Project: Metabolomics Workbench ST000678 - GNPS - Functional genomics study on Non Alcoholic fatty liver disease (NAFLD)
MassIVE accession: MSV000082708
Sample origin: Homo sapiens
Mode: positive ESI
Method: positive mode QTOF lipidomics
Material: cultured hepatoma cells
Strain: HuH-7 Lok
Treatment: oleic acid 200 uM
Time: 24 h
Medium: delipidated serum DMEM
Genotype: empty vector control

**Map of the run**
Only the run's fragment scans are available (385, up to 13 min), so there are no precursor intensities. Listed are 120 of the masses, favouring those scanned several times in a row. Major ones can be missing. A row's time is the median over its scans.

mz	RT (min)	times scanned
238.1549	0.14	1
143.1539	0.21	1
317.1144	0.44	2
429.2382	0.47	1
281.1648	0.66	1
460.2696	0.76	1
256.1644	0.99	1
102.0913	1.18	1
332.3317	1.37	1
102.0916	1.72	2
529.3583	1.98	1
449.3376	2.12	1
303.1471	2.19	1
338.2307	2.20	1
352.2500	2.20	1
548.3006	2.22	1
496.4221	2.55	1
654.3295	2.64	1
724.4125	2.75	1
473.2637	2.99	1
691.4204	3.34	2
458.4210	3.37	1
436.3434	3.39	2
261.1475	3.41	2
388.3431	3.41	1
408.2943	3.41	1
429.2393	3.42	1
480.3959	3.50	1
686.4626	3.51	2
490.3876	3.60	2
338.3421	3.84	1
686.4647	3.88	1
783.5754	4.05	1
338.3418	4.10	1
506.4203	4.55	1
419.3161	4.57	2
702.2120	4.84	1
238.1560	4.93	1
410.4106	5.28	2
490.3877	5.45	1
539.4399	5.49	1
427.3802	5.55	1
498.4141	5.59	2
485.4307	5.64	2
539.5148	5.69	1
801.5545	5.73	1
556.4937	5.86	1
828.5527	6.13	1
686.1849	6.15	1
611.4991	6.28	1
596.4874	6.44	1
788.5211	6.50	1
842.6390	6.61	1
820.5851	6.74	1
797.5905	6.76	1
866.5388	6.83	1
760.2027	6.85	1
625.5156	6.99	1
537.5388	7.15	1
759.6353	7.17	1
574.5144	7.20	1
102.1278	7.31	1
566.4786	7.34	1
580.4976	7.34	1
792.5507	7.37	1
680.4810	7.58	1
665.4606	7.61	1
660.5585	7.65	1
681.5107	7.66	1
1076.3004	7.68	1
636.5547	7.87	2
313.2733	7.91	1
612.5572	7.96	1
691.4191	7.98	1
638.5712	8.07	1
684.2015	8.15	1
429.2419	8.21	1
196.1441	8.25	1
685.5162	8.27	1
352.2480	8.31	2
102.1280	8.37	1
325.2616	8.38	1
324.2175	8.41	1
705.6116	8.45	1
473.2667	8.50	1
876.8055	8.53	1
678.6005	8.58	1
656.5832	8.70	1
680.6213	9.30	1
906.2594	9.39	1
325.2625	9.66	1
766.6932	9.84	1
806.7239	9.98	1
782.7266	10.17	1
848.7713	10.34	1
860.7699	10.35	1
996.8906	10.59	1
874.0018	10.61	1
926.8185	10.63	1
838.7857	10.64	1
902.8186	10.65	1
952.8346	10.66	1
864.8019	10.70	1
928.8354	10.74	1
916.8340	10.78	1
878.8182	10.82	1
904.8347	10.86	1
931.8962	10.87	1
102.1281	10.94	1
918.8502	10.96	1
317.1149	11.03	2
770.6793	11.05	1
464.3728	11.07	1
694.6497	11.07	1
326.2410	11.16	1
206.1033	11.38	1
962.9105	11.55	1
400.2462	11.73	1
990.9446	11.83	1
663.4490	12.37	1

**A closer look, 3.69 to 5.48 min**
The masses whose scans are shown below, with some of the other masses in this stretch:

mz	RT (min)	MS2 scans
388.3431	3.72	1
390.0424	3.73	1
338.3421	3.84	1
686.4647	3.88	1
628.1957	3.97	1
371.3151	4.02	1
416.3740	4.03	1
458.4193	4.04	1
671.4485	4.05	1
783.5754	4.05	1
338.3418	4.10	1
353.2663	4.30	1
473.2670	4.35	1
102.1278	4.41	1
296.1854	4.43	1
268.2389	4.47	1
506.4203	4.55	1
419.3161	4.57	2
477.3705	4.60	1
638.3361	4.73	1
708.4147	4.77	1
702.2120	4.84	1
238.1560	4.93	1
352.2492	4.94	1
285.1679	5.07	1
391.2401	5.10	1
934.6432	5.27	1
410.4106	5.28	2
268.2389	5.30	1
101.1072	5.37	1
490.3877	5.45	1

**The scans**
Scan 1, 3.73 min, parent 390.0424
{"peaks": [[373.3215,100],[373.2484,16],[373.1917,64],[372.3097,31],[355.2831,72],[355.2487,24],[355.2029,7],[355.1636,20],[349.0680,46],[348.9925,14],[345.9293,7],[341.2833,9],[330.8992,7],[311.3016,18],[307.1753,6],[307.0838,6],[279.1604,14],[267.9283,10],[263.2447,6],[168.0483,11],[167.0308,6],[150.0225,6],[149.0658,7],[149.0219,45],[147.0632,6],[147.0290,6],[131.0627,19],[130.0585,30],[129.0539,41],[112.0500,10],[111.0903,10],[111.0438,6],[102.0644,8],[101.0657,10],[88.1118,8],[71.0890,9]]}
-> Fragments with one fitting formula: 112.0500 C4H6N3O+, 111.0438 C6H7O2+, 88.1118 C5H14N+.

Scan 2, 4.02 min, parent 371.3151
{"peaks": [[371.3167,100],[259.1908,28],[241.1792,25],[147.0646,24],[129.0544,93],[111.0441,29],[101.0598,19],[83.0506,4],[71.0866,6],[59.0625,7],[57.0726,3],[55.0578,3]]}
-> [M+H]+ of Di(2-ethylhexyl) adipate (C22H42O4); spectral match. CCCCC(CC)COC(=O)CCCCC(=O)OCC(CC)CCCC.
Fragment ions: 101.0598 C5H9O2+ | 111.0441 C6H7O2+ | 129.0544 C6H9O3+ | 147.0646 C6H11O4+ | 241.1792 C14H25O3+ | 371.3167 C22H43O4+ precursor

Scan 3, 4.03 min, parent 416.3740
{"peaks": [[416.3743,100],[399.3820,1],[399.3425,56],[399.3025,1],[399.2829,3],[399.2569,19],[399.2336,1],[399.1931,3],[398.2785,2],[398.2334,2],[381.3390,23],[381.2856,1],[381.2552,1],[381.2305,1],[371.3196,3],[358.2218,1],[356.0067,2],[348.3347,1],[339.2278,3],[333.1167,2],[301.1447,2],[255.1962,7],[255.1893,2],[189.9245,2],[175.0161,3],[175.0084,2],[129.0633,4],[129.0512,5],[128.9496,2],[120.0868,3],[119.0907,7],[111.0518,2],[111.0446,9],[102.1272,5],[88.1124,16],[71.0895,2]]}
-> Best ion formula, uncertain: C24H50NO4+. This scan alone may not settle the call.

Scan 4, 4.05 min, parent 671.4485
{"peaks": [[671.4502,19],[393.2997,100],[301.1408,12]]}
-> Best ion formula, uncertain: C38H64NaO8+.
Fragment ions: 301.1408 C16H22NaO4+ | 393.2997 C24H41O4+ | 671.4502 C38H64NaO8+ precursor

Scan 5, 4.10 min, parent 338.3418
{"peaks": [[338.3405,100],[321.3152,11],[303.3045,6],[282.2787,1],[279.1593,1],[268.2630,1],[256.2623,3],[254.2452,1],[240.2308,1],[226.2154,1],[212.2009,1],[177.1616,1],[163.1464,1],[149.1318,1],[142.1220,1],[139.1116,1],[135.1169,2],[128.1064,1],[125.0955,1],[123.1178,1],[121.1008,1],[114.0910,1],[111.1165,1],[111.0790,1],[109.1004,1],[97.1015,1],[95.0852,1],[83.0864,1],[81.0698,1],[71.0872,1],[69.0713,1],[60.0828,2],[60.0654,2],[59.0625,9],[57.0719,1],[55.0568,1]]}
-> A weak lead: FA 22:1 amide, C22H43NO, [M+H]+.
Fragment ions: 81.0698 C6H9+ | 95.0852 C7H11+ | 97.1015 C7H13+ | 109.1004 C8H13+ | 111.0790 C7H11O+ | 111.1165 C8H15+ | 114.0910 C6H12NO+ | 121.1008 C9H13+ | 125.0955 C8H13O+ | 128.1064 C7H14NO+ | 135.1169 C10H15+ | 139.1116 C9H15O+ | 142.1220 C8H16NO+ | 149.1318 C11H17+ | 212.2009 C13H26NO+ | 226.2154 C14H28NO+ | 240.2308 C15H30NO+ (C7H14 lost) | 256.2623 C16H34NO+ (C6H10 lost) | 268.2630 C17H34NO+ (C5H10 lost) | 282.2787 C18H36NO+ (C4H8 lost) | 303.3045 C22H39+ (H2O + NH3 lost) | 321.3152 C22H41O+ (NH3 lost) | 338.3405 C22H44NO+ precursor

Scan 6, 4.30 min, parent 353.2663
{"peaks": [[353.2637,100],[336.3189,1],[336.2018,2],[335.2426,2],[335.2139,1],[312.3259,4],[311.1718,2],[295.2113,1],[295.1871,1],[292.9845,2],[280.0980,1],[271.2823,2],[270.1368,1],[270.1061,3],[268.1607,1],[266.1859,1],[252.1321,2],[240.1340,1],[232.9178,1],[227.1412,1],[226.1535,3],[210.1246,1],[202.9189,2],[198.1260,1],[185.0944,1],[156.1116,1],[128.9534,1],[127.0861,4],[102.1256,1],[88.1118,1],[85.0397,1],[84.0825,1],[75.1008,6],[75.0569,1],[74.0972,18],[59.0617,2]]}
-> Fragments with one fitting formula: 127.0861 C6H11N2O+, 85.0397 C3H5N2O+.

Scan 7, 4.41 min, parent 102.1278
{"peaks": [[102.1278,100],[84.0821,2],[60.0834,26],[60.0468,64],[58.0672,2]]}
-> Best ion formula, uncertain: C6H16N+.

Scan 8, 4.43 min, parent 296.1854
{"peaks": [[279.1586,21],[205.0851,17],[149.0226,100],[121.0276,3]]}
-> [M+NH4]+ of C16H22O4; probably Dibutyl phthalate, CCCCOC(=O)c1ccccc1C(=O)OCCCC or a near isomer.
Structure candidates for C16H22O4 [M+NH4]+, most likely first: Dibutyl phthalate, CCCCOC(=O)c1ccccc1C(=O)OCCCC 45% | Diisobutyl phthalate, CC(C)COC(=O)c1ccccc1C(=O)OCC(C)C 3% | other 52%
Fragment ions: 149.0226 C8H5O3+ | 279.1586 C16H23O4+ (NH3 lost)

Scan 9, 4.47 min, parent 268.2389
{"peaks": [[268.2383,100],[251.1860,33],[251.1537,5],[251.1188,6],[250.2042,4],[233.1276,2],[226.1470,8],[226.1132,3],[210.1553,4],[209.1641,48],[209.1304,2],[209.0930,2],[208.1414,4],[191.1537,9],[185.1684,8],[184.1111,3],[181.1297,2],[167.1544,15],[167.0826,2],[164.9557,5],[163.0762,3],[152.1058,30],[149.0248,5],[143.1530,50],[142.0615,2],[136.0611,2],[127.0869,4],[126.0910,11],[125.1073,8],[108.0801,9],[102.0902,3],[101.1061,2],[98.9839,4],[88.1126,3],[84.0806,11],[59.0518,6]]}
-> Neutral losses: C3H9N to 209.1641. Fragments with one fitting formula: 167.1544 C10H19N2+, 143.1530 C8H19N2+, 127.0869 C6H11N2O+, 126.0910 C7H12NO+, 125.1073 C7H13N2+, 108.0801 C7H10N+, 84.0806 C5H10N+. Often a marker: 84.0806 (lysine or pipecolate immonium); isomers are possible.

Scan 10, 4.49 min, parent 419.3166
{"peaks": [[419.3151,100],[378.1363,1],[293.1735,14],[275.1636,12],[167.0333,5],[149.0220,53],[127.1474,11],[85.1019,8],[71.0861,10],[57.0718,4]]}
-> [M+H]+ of C26H42O4; probably Diisononyl phthalate, CC(C)CCCCCCOC(=O)c1ccccc1C(=O)OCCCCCCC(C)C or a near isomer.
Fragment ions: 71.0861 C5H11+ | 127.1474 C9H19+ | 149.0220 C8H5O3+ | 167.0333 C8H7O4+ | 275.1636 C17H23O3+ | 293.1735 C17H25O4+ | 419.3151 C26H43O4+ precursor

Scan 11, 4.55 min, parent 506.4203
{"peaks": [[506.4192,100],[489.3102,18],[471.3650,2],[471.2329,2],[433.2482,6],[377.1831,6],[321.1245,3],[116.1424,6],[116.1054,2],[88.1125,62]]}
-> Fragments with one fitting formula: 116.1424 C7H18N+, 88.1125 C5H14N+. Ranked ion formulas (unconfirmed): C31H56NO4+ 0.36.

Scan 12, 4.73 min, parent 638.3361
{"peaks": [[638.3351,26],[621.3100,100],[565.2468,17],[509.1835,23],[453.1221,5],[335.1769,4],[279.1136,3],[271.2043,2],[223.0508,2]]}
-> Best ion formula, uncertain: C33H54NO7P2+.
Structure candidates for C33H50O7P2 [M+NH4]+, most likely first: CC(C)(C)c1ccc(OP2OCC3(CO2)COP(=O)(Oc2ccc(C(C)(C)C)cc2C(C)(C)C)OC3)c(C(C)(C)C)c1 39% | other 61%
Fragment ions: 453.1221 C21H27O7P2+ | 509.1835 C25H35O7P2+ | 565.2468 C29H43O7P2+ (C4H11N lost) | 621.3100 C33H51O7P2+ (NH3 lost) | 638.3351 C33H54NO7P2+ precursor

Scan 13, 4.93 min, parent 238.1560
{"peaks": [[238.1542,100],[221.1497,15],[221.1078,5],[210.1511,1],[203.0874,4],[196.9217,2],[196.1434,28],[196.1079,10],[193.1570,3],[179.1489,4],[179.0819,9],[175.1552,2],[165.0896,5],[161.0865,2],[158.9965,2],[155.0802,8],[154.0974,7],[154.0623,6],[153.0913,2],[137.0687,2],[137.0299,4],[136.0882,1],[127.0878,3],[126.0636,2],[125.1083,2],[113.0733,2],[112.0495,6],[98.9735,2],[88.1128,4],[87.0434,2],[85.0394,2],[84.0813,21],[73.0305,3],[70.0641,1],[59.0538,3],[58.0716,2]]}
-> Neutral losses: C2H2O to 196.1434, C3H6 to 196.1079, C3H9N to 179.0819. Fragments with one fitting formula: 87.0434 C4H7O2+, 85.0394 C3H5N2O+, 70.0641 C4H8N+.

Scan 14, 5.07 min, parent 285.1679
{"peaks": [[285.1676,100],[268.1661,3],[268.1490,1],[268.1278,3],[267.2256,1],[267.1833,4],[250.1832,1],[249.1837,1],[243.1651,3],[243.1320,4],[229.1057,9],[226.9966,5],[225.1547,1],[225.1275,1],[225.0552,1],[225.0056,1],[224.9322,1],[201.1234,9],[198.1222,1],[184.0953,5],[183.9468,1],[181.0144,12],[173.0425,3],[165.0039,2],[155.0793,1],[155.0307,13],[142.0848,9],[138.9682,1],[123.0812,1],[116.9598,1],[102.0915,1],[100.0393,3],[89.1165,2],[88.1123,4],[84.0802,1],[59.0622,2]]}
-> Fragments with one fitting formula: 102.0915 C5H12NO+, 88.1123 C5H14N+, 84.0802 C5H10N+.

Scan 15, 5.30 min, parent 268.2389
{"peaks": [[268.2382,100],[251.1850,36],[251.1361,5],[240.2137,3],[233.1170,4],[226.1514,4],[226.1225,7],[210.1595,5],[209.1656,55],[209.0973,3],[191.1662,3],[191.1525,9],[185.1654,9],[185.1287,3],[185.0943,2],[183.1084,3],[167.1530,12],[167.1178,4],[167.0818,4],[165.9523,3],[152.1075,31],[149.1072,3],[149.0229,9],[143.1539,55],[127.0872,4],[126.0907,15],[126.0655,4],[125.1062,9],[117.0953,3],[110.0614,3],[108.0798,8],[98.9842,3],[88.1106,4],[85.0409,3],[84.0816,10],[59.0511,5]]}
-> Fragments with one fitting formula: 167.1530 C10H19N2+, 167.1178 C9H15N2O+, 143.1539 C8H19N2+, 126.0907 C7H12NO+, 126.0655 C5H8N3O+, 125.1062 C7H13N2+, 108.0798 C7H10N+.

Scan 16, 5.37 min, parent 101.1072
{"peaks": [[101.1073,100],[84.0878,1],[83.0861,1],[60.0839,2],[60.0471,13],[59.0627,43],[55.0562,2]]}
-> Ion C5H13N2+, likely [M+H]+ of C5H12N2; structure open.

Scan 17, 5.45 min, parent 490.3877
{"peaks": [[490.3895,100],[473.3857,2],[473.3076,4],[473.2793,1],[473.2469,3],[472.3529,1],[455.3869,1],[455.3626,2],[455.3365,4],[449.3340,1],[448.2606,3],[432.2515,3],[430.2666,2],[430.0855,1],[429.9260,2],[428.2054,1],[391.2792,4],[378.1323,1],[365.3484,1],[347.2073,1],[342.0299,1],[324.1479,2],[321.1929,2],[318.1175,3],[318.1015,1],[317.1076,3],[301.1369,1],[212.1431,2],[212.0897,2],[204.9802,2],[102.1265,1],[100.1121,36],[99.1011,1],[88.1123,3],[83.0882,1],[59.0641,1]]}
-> Fragments with one fitting formula: 100.1121 C6H14N+, 88.1123 C5H14N+. Ranked ion formulas (unconfirmed): C30H52NO4+ 0.17.

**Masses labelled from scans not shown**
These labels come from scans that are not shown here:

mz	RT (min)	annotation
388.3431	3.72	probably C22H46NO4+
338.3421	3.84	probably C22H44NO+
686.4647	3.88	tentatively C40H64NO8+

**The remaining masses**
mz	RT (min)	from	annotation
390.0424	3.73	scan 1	not assigned
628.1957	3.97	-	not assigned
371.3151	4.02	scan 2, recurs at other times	putatively Di(2-ethylhexyl) adipate, C22H42O4 [M+H]+, usually a lab contaminant (perhaps background, or a peak's tail)
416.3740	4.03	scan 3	tentatively C24H50NO4+
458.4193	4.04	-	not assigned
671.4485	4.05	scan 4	tentatively C38H64NaO8+
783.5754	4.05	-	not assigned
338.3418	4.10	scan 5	tentatively FA 22:1 amide, C22H43NO [M+H]+, usually a lab contaminant
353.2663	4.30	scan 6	not assigned
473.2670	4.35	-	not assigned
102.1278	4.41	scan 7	tentatively C6H16N+
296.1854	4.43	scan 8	likely Dibutyl phthalate or an isomer, C16H22O4 [M+NH4]+, usually a lab contaminant
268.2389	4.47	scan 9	not assigned
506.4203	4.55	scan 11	not assigned
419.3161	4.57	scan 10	likely Diisononyl phthalate or an isomer, C26H42O4 [M+H]+, usually a lab contaminant
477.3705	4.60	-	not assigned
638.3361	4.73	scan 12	tentatively C33H54NO7P2+
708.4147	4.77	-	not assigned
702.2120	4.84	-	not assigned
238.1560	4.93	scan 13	not assigned
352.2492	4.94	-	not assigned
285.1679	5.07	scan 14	not assigned
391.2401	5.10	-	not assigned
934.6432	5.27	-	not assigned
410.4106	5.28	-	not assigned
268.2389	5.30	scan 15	not assigned
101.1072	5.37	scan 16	probably C5H12N2 [M+H]+
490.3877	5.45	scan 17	not assigned